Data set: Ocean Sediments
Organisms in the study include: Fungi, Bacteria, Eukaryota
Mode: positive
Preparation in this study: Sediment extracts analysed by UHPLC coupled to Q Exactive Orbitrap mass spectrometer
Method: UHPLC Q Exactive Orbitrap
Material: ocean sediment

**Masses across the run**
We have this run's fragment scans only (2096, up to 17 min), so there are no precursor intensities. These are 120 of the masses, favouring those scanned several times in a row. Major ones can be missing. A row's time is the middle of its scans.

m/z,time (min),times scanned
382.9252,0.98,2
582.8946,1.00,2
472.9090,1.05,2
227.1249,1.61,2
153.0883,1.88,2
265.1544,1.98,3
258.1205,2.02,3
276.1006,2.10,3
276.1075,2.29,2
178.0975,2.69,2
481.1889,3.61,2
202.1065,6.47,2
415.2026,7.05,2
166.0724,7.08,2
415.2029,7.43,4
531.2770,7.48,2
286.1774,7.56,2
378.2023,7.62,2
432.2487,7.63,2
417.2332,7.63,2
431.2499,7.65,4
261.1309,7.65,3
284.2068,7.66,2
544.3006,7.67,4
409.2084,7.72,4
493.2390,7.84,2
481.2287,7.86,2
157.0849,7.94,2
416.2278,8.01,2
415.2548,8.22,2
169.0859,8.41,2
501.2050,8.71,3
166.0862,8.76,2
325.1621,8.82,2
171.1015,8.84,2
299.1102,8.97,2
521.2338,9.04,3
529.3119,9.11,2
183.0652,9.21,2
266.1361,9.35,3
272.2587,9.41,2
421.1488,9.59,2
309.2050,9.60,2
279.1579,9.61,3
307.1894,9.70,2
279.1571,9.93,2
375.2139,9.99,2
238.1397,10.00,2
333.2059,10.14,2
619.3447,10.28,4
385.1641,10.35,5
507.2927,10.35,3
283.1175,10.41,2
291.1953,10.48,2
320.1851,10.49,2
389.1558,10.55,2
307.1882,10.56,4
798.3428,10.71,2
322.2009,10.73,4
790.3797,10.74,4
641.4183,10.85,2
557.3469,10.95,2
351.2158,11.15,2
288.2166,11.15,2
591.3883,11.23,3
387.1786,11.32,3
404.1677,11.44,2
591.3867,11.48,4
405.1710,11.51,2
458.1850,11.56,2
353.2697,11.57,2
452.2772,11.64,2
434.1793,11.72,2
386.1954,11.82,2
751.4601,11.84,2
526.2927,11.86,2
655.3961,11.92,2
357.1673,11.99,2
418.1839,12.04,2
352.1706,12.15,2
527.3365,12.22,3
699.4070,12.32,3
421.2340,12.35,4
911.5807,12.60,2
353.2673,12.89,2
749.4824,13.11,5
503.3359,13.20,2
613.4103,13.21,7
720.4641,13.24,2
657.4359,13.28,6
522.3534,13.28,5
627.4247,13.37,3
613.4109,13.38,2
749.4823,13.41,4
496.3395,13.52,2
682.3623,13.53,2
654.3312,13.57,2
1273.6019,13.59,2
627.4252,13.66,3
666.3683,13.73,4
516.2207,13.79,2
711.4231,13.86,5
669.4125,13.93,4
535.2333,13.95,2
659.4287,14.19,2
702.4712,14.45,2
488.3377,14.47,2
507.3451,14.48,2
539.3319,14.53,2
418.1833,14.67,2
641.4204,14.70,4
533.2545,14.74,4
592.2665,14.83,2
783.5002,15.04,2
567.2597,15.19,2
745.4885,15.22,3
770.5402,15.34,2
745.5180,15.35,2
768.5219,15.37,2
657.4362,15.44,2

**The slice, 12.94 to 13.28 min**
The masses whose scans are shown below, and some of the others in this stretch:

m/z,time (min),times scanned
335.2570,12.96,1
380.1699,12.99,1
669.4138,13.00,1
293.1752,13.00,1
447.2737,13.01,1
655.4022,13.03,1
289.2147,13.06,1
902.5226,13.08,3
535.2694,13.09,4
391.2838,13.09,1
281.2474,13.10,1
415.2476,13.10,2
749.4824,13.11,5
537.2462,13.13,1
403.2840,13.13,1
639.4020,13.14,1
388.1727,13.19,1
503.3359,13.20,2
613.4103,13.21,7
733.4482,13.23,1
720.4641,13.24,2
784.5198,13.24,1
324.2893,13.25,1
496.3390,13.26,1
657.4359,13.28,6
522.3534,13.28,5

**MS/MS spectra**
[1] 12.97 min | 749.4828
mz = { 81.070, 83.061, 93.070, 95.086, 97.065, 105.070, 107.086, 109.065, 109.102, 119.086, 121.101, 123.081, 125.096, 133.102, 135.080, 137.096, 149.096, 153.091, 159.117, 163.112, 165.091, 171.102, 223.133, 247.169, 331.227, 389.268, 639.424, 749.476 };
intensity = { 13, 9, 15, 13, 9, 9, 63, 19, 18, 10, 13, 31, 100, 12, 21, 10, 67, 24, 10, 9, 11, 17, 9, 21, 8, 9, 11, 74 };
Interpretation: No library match. Formula candidates: C42H69O11+ 0.82. The first would be C42H68O11 as [M+H]+. Assuming C42H69O11+: assigned product ions: 331.227 C21H31O3+, 247.169 C16H23O2+, 223.133 C13H19O3+, 171.102 C9H15O3+, 165.091 C10H13O2+, 163.112 C11H15O+, 159.117 C12H15+, 153.091 C9H13O2+, 149.096 C10H13O+, 137.096 C9H13O+, 135.080 C9H11O+, 133.102 C10H13+, 125.096 C8H13O+, 123.081 C8H11O+, 121.101 C9H13+, 119.086 C9H11+, 109.102 C8H13+, 109.065 C7H9O+, 107.086 C8H11+, 105.070 C8H9+, 97.065 C6H9O+, 95.086 C7H11+, 93.070 C7H9+, 81.070 C6H9+.

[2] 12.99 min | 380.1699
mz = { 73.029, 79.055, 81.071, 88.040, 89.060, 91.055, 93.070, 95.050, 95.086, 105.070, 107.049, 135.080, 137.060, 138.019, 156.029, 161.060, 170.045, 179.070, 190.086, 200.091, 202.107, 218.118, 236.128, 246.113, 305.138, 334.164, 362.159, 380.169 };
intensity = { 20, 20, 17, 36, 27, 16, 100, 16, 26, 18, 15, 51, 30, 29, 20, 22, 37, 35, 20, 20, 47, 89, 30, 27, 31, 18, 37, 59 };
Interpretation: C19H26NO7+; most likely C19H25NO7 as [M+H]+. No structure assigned. (p = 0.77).
Peak formulas, by exact mass: 73.029 C3H5O2+ | 79.055 C6H7+ | 81.071 C6H9+ | 88.040 C3H6NO2+ | 89.060 C4H9O2+ | 91.055 C7H7+ | 93.070 C7H9+ | 95.050 C6H7O+ | 95.086 C7H11+ | 105.070 C8H9+ | 107.049 C7H7O+ | 135.080 C9H11O+ | 137.060 C8H9O2+ | 138.019 C6H4NO3+ | 156.029 C6H6NO4+ | 161.060 C10H9O2+ | 170.045 C7H8NO4+ | 179.070 C10H11O3+ | 190.086 C11H12NO2+ | 202.107 C9H16NO4+ | 218.118 C13H16NO2+ | 236.128 C13H18NO3+ | 246.113 C14H16NO3+ | 305.138 C17H21O5+ (loss of C2H5NO2) | 380.169 C19H26NO7+ (precursor)

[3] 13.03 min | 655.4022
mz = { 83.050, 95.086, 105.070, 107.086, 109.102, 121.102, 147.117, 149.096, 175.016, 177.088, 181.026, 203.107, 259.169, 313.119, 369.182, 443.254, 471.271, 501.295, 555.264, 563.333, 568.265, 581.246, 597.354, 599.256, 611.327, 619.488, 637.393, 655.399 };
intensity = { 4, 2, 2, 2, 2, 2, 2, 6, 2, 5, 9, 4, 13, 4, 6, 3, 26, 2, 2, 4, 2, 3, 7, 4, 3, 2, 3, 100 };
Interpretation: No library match. Formula: undetermined. Precursor loses H2O to 637.393. By mass alone: 149.096 C10H13O+, 147.117 C11H15+, 121.102 C9H13+, 109.102 C8H13+, 107.086 C8H11+, 105.070 C8H9+, 95.086 C7H11+.

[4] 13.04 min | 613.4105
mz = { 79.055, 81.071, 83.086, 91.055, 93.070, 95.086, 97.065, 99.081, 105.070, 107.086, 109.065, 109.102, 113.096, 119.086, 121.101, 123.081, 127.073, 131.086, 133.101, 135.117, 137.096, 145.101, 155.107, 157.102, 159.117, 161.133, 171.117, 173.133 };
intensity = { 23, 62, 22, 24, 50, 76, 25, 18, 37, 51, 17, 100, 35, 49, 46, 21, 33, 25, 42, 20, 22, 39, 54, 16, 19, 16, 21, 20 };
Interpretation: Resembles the [M+H]+ spectrum of carbenoxolone (CC1(C(=O)O)CCC2(C)CCC3(C)C(=CC(=O)C4C5(C)CCC(OC(=O)CCC(=O)O)C(C)(C)C5CCC43C)C2C1, m/z 571.3629); the precursor differs by +C3H6. That gives C37H56O7 ([M+H]+). Treat the relationship as a lead only.
Peak formulas, by exact mass: 79.055 C6H7+ | 81.071 C6H9+ | 83.086 C6H11+ | 91.055 C7H7+ | 93.070 C7H9+ | 95.086 C7H11+ | 97.065 C6H9O+ | 105.070 C8H9+ | 107.086 C8H11+ | 109.065 C7H9O+ | 109.102 C8H13+ | 119.086 C9H11+ | 121.101 C9H13+ | 123.081 C8H11O+ | 131.086 C10H11+ | 133.101 C10H13+ | 135.117 C10H15+ | 137.096 C9H13O+ | 145.101 C11H13+ | 157.102 C12H13+ | 159.117 C12H15+ | 161.133 C12H17+ | 171.117 C13H15+ | 173.133 C13H17+

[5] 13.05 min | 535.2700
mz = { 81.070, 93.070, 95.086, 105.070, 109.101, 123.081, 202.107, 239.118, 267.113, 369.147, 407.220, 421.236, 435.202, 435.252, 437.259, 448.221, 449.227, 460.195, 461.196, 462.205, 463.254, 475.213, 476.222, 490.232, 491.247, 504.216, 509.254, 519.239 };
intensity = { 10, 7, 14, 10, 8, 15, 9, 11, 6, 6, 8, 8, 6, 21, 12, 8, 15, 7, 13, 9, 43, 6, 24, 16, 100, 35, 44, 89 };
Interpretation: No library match. Formula: undetermined. By mass alone: 123.081 C8H11O+, 109.101 C8H13+, 105.070 C8H9+, 95.086 C7H11+, 93.070 C7H9+, 81.070 C6H9+.

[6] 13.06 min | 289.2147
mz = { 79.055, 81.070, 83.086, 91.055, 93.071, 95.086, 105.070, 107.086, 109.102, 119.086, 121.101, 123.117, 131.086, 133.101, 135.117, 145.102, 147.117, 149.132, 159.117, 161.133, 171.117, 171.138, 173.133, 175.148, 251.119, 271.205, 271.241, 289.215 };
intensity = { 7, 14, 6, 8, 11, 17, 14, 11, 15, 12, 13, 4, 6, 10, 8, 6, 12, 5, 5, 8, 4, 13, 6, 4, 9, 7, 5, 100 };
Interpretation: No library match. Formula: undetermined. Precursor loses H2O to 271.205. By mass alone: 173.133 C13H17+, 171.138 C10H19O2+, 171.117 C13H15+, 161.133 C12H17+, 159.117 C12H15+, 149.132 C11H17+, 147.117 C11H15+, 145.102 C11H13+, 135.117 C10H15+, 133.101 C10H13+, 131.086 C10H11+, 123.117 C9H15+, 121.101 C9H13+, 119.086 C9H11+, 109.102 C8H13+, 107.086 C8H11+, 105.070 C8H9+, 95.086 C7H11+, 93.071 C7H9+, 83.086 C6H11+, 81.070 C6H9+, 79.055 C6H7+.

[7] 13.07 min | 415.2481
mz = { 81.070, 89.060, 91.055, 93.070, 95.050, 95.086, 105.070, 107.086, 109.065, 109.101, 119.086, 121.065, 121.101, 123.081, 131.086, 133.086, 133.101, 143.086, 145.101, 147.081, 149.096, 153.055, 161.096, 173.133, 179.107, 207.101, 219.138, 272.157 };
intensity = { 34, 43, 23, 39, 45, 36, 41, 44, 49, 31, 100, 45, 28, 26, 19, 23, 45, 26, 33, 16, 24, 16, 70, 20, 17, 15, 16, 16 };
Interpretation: Composition C25H35O5+; not identified further. (p = 0.98).
Peak formulas, by exact mass: 81.070 C6H9+ | 91.055 C7H7+ | 93.070 C7H9+ | 95.050 C6H7O+ | 95.086 C7H11+ | 105.070 C8H9+ | 107.086 C8H11+ | 109.065 C7H9O+ | 109.101 C8H13+ | 119.086 C9H11+ | 121.065 C8H9O+ | 121.101 C9H13+ | 123.081 C8H11O+ | 131.086 C10H11+ | 133.101 C10H13+ | 143.086 C11H11+ | 145.101 C11H13+ | 147.081 C10H11O+ | 149.096 C10H13O+ | 153.055 C8H9O3+ | 161.096 C11H13O+ | 173.133 C13H17+ | 179.107 C11H15O2+ | 219.138 C14H19O2+

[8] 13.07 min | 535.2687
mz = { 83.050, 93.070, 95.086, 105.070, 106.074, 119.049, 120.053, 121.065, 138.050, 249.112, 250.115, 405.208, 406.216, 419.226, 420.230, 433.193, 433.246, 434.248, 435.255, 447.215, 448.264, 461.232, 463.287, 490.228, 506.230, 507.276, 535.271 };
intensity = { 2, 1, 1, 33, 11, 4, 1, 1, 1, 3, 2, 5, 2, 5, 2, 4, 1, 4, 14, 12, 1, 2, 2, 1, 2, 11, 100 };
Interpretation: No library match. Formula: undetermined. Precursor loses CO to 507.276. By mass alone: 105.070 C8H9+.

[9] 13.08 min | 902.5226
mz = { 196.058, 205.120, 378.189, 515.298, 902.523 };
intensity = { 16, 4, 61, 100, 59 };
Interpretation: C47H77NNaO14+; most likely C47H77NO14 as [M+Na]+. No structure assigned. (p = 0.76).
Peak formulas, by exact mass: 196.058 C7H11NNaO4+ | 205.120 C11H18NaO2+ | 378.189 C18H29NNaO6+ | 515.298 C28H44NaO7+ | 902.523 C47H77NNaO14+ (precursor)

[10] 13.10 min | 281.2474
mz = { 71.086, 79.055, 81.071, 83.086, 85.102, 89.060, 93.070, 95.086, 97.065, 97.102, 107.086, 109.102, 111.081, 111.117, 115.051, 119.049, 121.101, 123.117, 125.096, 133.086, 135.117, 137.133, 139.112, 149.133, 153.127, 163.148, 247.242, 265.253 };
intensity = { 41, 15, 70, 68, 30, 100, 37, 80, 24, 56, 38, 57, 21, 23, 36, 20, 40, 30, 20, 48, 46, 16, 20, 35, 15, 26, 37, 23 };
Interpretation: Composition C18H33O2+; not identified further. (p = 0.99).
Peak formulas, by exact mass: 71.086 C5H11+ | 79.055 C6H7+ | 81.071 C6H9+ | 83.086 C6H11+ | 85.102 C6H13+ | 93.070 C7H9+ | 95.086 C7H11+ | 97.065 C6H9O+ | 97.102 C7H13+ | 107.086 C8H11+ | 109.102 C8H13+ | 111.081 C7H11O+ | 111.117 C8H15+ | 121.101 C9H13+ | 123.117 C9H15+ | 125.096 C8H13O+ | 135.117 C10H15+ | 137.133 C10H17+ | 139.112 C9H15O+ | 149.133 C11H17+ | 153.127 C10H17O+ | 163.148 C12H19+

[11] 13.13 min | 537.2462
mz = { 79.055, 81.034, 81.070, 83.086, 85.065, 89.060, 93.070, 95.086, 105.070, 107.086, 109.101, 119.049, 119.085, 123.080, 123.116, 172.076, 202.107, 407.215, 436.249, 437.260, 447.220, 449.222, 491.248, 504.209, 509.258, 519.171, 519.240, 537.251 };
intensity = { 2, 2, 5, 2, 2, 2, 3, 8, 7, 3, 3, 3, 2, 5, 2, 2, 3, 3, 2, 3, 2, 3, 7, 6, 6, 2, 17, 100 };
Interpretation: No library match. Formula: undetermined. By mass alone: 119.085 C9H11+, 109.101 C8H13+, 107.086 C8H11+, 105.070 C8H9+, 95.086 C7H11+, 93.070 C7H9+, 89.060 C4H9O2+, 85.065 C5H9O+, 83.086 C6H11+, 81.070 C6H9+, 81.034 C5H5O+, 79.055 C6H7+.

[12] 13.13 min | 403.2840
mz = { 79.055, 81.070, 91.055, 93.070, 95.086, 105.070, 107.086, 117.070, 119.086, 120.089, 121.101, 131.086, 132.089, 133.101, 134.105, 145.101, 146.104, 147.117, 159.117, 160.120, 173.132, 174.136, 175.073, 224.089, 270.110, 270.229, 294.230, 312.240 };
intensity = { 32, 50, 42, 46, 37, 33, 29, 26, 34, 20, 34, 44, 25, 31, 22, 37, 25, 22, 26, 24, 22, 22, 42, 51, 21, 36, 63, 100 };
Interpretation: Composition C25H39O4+; not identified further. Some main peaks are unassigned, so the spectrum may be mixed.

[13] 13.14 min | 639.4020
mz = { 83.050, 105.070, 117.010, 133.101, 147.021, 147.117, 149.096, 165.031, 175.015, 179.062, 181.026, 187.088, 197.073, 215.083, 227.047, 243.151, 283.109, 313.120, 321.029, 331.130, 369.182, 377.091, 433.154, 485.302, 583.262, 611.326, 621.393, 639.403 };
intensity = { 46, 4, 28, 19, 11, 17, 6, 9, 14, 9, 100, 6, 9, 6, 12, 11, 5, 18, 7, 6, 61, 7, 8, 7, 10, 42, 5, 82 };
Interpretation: Formula C35H59O8P ([M+H]+), rings plus double bonds: 7. No structure assigned.
Peak formulas, by exact mass: 83.050 C5H7O+ | 105.070 C8H9+ | 133.101 C10H13+ | 147.021 C5H8O3P+ | 147.117 C11H15+ | 149.096 C10H13O+ | 165.031 C5H10O4P+ | 175.015 C6H8O4P+ | 181.026 C5H10O5P+ | 215.083 C10H16O3P+ | 227.047 C10H12O4P+ | 283.109 C14H20O4P+ | 313.120 C15H22O5P+ | 331.130 C15H24O6P+ | 369.182 C19H30O5P+ | 485.302 C26H46O6P+ | 621.393 C35H58O7P+ (loss of H2O) | 639.403 C35H60O8P+ (precursor)

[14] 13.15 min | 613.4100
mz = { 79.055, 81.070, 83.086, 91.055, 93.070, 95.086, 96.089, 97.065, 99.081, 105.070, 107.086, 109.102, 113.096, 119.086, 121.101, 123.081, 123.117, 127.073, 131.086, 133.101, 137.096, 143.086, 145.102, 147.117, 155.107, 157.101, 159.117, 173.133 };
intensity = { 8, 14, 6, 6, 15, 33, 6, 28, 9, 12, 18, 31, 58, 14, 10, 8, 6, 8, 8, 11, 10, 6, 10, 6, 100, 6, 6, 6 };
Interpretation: Best ion formula, uncertain: C37H57O7+. (p = 0.76).
Peak formulas, by exact mass: 79.055 C6H7+ | 81.070 C6H9+ | 83.086 C6H11+ | 91.055 C7H7+ | 93.070 C7H9+ | 95.086 C7H11+ | 97.065 C6H9O+ | 99.081 C6H11O+ | 105.070 C8H9+ | 107.086 C8H11+ | 109.102 C8H13+ | 113.096 C7H13O+ | 119.086 C9H11+ | 121.101 C9H13+ | 123.081 C8H11O+ | 123.117 C9H15+ | 131.086 C10H11+ | 133.101 C10H13+ | 137.096 C9H13O+ | 143.086 C11H11+ | 145.102 C11H13+ | 147.117 C11H15+ | 155.107 C9H15O2+ | 157.101 C12H13+ | 159.117 C12H15+ | 173.133 C13H17+

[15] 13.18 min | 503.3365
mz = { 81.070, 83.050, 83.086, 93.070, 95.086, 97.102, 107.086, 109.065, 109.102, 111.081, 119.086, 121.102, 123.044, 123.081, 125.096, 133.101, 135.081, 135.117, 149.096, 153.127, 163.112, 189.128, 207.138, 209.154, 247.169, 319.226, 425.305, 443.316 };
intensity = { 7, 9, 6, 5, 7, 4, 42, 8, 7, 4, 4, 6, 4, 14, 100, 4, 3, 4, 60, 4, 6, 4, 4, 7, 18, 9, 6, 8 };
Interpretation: Best ion formula, uncertain: C30H47O6+. The call may need more than this one scan. (p = 0.56).
Peak formulas, by exact mass: 81.070 C6H9+ | 83.050 C5H7O+ | 83.086 C6H11+ | 93.070 C7H9+ | 95.086 C7H11+ | 107.086 C8H11+ | 109.065 C7H9O+ | 109.102 C8H13+ | 121.102 C9H13+ | 123.081 C8H11O+ | 125.096 C8H13O+ | 133.101 C10H13+ | 135.117 C10H15+ | 149.096 C10H13O+ | 153.127 C10H17O+ | 163.112 C11H15O+ | 189.128 C13H17O+ | 207.138 C13H19O2+ | 209.154 C13H21O2+ | 247.169 C16H23O2+ | 425.305 C28H41O3+ (loss of C2H6O3) | 443.316 C28H43O4+ (loss of C2H4O2)

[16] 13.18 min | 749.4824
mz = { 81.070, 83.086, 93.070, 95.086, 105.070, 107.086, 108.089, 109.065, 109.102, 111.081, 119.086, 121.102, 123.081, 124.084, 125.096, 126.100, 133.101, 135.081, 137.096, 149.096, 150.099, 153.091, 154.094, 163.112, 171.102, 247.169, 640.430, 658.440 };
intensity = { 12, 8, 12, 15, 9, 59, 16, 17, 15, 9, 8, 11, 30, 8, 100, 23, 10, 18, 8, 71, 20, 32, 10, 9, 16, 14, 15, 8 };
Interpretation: Composition C42H69O11+; not identified further. A better scan would help confirm this. (p = 0.93).
Peak formulas, by exact mass: 81.070 C6H9+ | 83.086 C6H11+ | 93.070 C7H9+ | 95.086 C7H11+ | 105.070 C8H9+ | 107.086 C8H11+ | 109.065 C7H9O+ | 109.102 C8H13+ | 111.081 C7H11O+ | 119.086 C9H11+ | 121.102 C9H13+ | 123.081 C8H11O+ | 125.096 C8H13O+ | 133.101 C10H13+ | 135.081 C9H11O+ | 137.096 C9H13O+ | 149.096 C10H13O+ | 153.091 C9H13O2+ | 163.112 C11H15O+ | 171.102 C9H15O3+ | 247.169 C16H23O2+

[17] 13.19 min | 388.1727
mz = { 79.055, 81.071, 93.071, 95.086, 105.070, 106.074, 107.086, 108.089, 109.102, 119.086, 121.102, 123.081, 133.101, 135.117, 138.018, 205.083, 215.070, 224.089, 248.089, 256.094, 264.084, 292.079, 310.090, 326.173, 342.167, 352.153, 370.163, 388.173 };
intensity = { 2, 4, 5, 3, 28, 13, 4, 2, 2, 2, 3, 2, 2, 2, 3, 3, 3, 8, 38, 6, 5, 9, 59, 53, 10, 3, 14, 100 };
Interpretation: Composition C19H27NNaO6+; not identified further. (p = 0.97).
Peak formulas, by exact mass: 81.071 C6H9+ | 93.071 C7H9+ | 95.086 C7H11+ | 105.070 C8H9+ | 107.086 C8H11+ | 121.102 C9H13+ | 133.101 C10H13+ | 138.018 C6H4NO3+ | 205.083 C10H14NaO3+ | 224.089 C9H15NNaO4+ | 248.089 C11H15NNaO4+ | 256.094 C13H15NNaO3+ | 264.084 C11H15NNaO5+ | 292.079 C12H15NNaO6+ (loss of C7H12) | 326.173 C18H25NNaO3+ (loss of CH2O3) | 342.167 C18H25NNaO4+ (loss of CH2O2) | 370.163 C19H25NNaO5+ (loss of H2O) | 388.173 C19H27NNaO6+ (precursor)

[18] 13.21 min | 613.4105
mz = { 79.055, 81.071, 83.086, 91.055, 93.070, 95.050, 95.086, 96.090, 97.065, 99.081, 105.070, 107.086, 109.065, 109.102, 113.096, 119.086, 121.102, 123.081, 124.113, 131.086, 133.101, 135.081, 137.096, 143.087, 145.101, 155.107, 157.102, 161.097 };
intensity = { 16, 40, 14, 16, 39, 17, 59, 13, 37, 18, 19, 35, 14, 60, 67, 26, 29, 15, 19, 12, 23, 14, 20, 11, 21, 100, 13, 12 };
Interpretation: Best ion formula, uncertain: C37H57O7+. (p = 0.76).
Peak formulas, by exact mass: 79.055 C6H7+ | 81.071 C6H9+ | 83.086 C6H11+ | 91.055 C7H7+ | 93.070 C7H9+ | 95.050 C6H7O+ | 95.086 C7H11+ | 97.065 C6H9O+ | 99.081 C6H11O+ | 105.070 C8H9+ | 107.086 C8H11+ | 109.065 C7H9O+ | 109.102 C8H13+ | 113.096 C7H13O+ | 119.086 C9H11+ | 121.102 C9H13+ | 123.081 C8H11O+ | 131.086 C10H11+ | 133.101 C10H13+ | 135.081 C9H11O+ | 137.096 C9H13O+ | 143.087 C11H11+ | 145.101 C11H13+ | 155.107 C9H15O2+ | 157.102 C12H13+ | 161.097 C11H13O+

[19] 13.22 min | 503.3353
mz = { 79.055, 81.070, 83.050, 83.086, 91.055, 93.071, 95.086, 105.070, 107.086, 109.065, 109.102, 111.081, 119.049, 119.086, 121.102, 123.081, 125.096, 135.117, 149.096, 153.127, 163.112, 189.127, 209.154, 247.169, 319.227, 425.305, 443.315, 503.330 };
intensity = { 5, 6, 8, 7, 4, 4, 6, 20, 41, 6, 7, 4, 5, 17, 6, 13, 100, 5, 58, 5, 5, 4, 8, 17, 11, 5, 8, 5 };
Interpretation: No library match. Formula candidates: C30H47O6+ 0.34. By mass alone: 163.112 C11H15O+, 149.096 C10H13O+, 125.096 C8H13O+, 123.081 C8H11O+, 121.102 C9H13+, 119.086 C9H11+, 109.102 C8H13+, 109.065 C7H9O+, 107.086 C8H11+, 105.070 C8H9+, 95.086 C7H11+, 83.086 C6H11+, 83.050 C5H7O+, 81.070 C6H9+.

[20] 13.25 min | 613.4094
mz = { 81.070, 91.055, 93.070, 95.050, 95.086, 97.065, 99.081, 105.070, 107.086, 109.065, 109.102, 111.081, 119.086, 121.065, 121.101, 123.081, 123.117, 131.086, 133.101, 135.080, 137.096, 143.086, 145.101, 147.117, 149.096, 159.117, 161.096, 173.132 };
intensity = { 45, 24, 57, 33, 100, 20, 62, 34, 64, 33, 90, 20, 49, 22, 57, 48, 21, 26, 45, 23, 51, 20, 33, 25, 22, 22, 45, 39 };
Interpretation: Level 3: related to the [M+H]+ ion of carbenoxolone, CC1(C(=O)O)CCC2(C)CCC3(C)C(=CC(=O)C4C5(C)CCC(OC(=O)CCC(=O)O)C(C)(C)C5CCC43C)C2C1, with +C3H6 (+42.0470 Da). Likely C37H56O7, observed as [M+H]+. Treat the relationship as a lead only.
Peak formulas, by exact mass: 81.070 C6H9+ | 91.055 C7H7+ | 93.070 C7H9+ | 95.050 C6H7O+ | 95.086 C7H11+ | 97.065 C6H9O+ | 105.070 C8H9+ | 107.086 C8H11+ | 109.065 C7H9O+ | 109.102 C8H13+ | 119.086 C9H11+ | 121.065 C8H9O+ | 121.101 C9H13+ | 123.081 C8H11O+ | 123.117 C9H15+ | 131.086 C10H11+ | 133.101 C10H13+ | 135.080 C9H11O+ | 137.096 C9H13O+ | 143.086 C11H11+ | 145.101 C11H13+ | 147.117 C11H15+ | 149.096 C10H13O+ | 159.117 C12H15+ | 161.096 C11H13O+ | 173.132 C13H17+

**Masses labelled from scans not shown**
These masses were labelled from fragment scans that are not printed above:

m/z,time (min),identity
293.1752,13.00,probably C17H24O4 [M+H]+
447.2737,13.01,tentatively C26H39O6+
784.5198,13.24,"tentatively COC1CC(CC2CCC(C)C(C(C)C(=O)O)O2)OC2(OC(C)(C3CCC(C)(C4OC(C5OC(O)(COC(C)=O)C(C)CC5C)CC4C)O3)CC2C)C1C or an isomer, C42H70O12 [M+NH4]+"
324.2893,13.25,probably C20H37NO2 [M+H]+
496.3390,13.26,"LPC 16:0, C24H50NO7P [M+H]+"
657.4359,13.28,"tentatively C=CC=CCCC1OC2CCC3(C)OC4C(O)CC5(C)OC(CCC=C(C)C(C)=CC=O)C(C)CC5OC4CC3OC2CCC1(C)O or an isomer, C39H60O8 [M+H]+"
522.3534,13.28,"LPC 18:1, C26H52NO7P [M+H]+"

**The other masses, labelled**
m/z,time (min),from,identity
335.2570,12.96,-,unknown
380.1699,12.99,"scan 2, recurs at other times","probably C19H25NO7 [M+H]+ (perhaps background, or a peak's tail)"
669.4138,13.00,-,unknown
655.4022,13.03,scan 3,unknown
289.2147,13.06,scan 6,unknown
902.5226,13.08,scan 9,probably C47H77NO14 [M+Na]+
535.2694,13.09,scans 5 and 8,unknown
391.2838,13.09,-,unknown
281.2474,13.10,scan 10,C18H33O2+
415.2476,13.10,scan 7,C25H35O5+
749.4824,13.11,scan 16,probably C42H69O11+
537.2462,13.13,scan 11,unknown
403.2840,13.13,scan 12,probably C25H39O4+ (the spectrum may be mixed)
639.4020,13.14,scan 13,probably C35H59O8P [M+H]+
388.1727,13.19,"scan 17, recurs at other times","C19H27NNaO6+ (perhaps background, or a peak's tail)"
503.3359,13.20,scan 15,tentatively C30H47O6+
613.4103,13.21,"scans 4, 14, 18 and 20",probably C37H56O7 [M+H]+
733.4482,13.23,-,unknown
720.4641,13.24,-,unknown